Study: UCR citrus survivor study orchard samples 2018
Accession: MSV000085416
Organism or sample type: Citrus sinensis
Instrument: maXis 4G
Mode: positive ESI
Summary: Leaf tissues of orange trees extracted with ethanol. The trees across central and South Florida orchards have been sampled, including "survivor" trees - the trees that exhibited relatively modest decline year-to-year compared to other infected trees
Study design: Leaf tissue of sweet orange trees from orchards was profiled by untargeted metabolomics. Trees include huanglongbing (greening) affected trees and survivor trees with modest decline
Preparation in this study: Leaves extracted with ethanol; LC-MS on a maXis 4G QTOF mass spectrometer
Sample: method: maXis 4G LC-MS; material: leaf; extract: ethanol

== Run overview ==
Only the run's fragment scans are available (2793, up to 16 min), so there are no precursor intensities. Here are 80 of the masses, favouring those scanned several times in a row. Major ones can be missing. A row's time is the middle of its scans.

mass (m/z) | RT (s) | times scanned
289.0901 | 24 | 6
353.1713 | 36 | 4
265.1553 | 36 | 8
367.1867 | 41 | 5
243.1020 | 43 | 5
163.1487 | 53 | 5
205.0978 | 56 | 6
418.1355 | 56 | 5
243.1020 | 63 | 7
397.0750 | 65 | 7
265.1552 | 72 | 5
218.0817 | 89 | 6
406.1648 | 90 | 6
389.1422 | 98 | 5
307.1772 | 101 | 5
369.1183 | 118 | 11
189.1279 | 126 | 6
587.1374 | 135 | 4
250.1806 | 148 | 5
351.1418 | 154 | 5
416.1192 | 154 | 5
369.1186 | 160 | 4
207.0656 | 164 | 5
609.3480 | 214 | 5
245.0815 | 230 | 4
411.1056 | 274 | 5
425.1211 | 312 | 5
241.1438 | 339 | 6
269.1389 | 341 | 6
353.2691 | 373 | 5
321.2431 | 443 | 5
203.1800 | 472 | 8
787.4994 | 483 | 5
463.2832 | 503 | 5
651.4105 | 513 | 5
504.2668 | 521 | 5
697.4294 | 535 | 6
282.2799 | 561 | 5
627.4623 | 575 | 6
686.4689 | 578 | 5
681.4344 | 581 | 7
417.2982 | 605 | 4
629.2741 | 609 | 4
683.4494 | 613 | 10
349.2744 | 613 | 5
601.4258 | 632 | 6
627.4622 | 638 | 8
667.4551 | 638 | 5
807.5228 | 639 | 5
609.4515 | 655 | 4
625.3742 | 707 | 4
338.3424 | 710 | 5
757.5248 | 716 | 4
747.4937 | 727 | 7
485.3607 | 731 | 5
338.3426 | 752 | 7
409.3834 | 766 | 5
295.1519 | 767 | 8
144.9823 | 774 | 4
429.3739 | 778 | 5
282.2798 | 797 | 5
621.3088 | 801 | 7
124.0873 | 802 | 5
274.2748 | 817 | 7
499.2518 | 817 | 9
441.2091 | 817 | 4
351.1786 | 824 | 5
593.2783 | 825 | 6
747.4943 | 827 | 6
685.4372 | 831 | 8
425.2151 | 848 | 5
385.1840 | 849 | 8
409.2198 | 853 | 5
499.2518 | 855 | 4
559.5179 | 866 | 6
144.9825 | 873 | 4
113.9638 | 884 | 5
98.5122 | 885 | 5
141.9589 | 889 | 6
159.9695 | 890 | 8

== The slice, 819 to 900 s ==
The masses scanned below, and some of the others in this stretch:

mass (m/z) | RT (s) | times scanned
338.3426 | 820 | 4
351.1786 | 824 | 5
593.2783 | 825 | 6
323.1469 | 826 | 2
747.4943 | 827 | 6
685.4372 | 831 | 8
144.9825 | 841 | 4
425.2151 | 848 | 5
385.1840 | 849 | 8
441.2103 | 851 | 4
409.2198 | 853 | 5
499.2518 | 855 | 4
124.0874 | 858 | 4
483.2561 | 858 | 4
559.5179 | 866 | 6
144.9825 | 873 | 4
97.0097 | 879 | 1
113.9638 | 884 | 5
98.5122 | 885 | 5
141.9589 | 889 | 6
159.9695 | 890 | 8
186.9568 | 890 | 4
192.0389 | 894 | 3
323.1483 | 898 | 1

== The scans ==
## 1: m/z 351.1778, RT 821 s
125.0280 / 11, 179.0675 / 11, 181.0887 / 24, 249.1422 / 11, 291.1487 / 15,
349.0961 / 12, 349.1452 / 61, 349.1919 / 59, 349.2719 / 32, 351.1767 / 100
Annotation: Best ion formula, uncertain: C17H28NaO6+. The call may need more than this one scan.

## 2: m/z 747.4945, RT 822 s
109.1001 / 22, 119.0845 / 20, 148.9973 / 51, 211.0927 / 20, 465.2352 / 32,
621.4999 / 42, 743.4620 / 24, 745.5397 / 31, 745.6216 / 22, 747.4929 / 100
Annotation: A weak lead: PA 38:4, C41H73O8P, [M+Na]+.

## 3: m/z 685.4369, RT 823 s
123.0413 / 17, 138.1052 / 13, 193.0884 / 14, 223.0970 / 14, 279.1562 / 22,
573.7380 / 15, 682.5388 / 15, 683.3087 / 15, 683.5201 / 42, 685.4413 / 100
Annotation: Unassigned.

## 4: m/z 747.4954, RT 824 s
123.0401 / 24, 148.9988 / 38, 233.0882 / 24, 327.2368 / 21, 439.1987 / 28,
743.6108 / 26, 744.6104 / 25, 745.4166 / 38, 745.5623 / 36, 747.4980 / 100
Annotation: Ion formula C41H73NaO8P+; adduct and structure open. A better scan would help confirm this. Some main peaks are unassigned, so the spectrum may be mixed.

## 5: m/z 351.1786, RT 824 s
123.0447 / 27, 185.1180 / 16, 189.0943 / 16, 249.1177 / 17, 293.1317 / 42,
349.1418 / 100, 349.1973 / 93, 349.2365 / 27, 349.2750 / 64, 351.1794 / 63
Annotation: Best ion formula, uncertain: C17H28NaO6+. The call may need more than this one scan. Some main peaks are unassigned, so the spectrum may be mixed.

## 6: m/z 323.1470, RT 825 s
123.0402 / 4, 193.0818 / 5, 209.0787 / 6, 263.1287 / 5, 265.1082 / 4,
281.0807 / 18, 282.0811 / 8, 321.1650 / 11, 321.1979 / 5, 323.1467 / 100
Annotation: Best ion formula, uncertain: C15H24NaO6+.

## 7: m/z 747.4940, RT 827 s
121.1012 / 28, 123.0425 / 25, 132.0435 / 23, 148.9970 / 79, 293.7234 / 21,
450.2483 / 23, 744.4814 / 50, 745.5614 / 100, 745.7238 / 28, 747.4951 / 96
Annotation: Ion formula C41H73NaO8P+; adduct and structure open. A better scan would help confirm this.

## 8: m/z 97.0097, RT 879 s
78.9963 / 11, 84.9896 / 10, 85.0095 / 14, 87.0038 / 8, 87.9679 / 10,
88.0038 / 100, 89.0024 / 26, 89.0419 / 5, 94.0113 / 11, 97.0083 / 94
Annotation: Best ion formula, uncertain: C2H3F2O2+.

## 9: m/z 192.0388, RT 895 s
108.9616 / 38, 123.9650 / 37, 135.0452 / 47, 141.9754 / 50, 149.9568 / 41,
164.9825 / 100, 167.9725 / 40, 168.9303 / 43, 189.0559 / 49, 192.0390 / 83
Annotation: Likely inorganic or metal-containing ion. Confidence 0.65.

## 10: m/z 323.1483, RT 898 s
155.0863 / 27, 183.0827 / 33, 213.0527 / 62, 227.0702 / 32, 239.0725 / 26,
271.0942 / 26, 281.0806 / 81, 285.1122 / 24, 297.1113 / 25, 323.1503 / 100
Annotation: Low-mass fragments fit 155.0863 C12H11+.

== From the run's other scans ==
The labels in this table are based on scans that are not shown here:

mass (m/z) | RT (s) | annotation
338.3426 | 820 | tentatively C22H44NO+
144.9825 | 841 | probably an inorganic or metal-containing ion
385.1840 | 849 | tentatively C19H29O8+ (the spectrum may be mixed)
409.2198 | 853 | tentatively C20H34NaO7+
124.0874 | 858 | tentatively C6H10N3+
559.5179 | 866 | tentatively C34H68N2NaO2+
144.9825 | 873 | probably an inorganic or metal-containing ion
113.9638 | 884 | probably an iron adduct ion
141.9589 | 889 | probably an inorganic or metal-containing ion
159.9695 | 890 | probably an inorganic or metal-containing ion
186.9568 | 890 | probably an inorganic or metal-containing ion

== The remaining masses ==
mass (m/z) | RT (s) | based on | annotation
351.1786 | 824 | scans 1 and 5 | tentatively C17H28NaO6+
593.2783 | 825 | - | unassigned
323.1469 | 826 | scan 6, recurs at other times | tentatively C15H24NaO6+ (perhaps background, or a peak's tail)
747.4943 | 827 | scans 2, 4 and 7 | tentatively PA 38:4, C41H73O8P [M+Na]+
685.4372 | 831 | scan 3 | unassigned
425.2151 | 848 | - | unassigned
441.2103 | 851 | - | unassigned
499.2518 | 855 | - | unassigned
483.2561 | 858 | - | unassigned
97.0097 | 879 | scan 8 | tentatively C2H3F2O2+
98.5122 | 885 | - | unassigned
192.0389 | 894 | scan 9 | probably an inorganic or metal-containing ion
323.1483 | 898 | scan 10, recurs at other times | unassigned (perhaps background, or a peak's tail)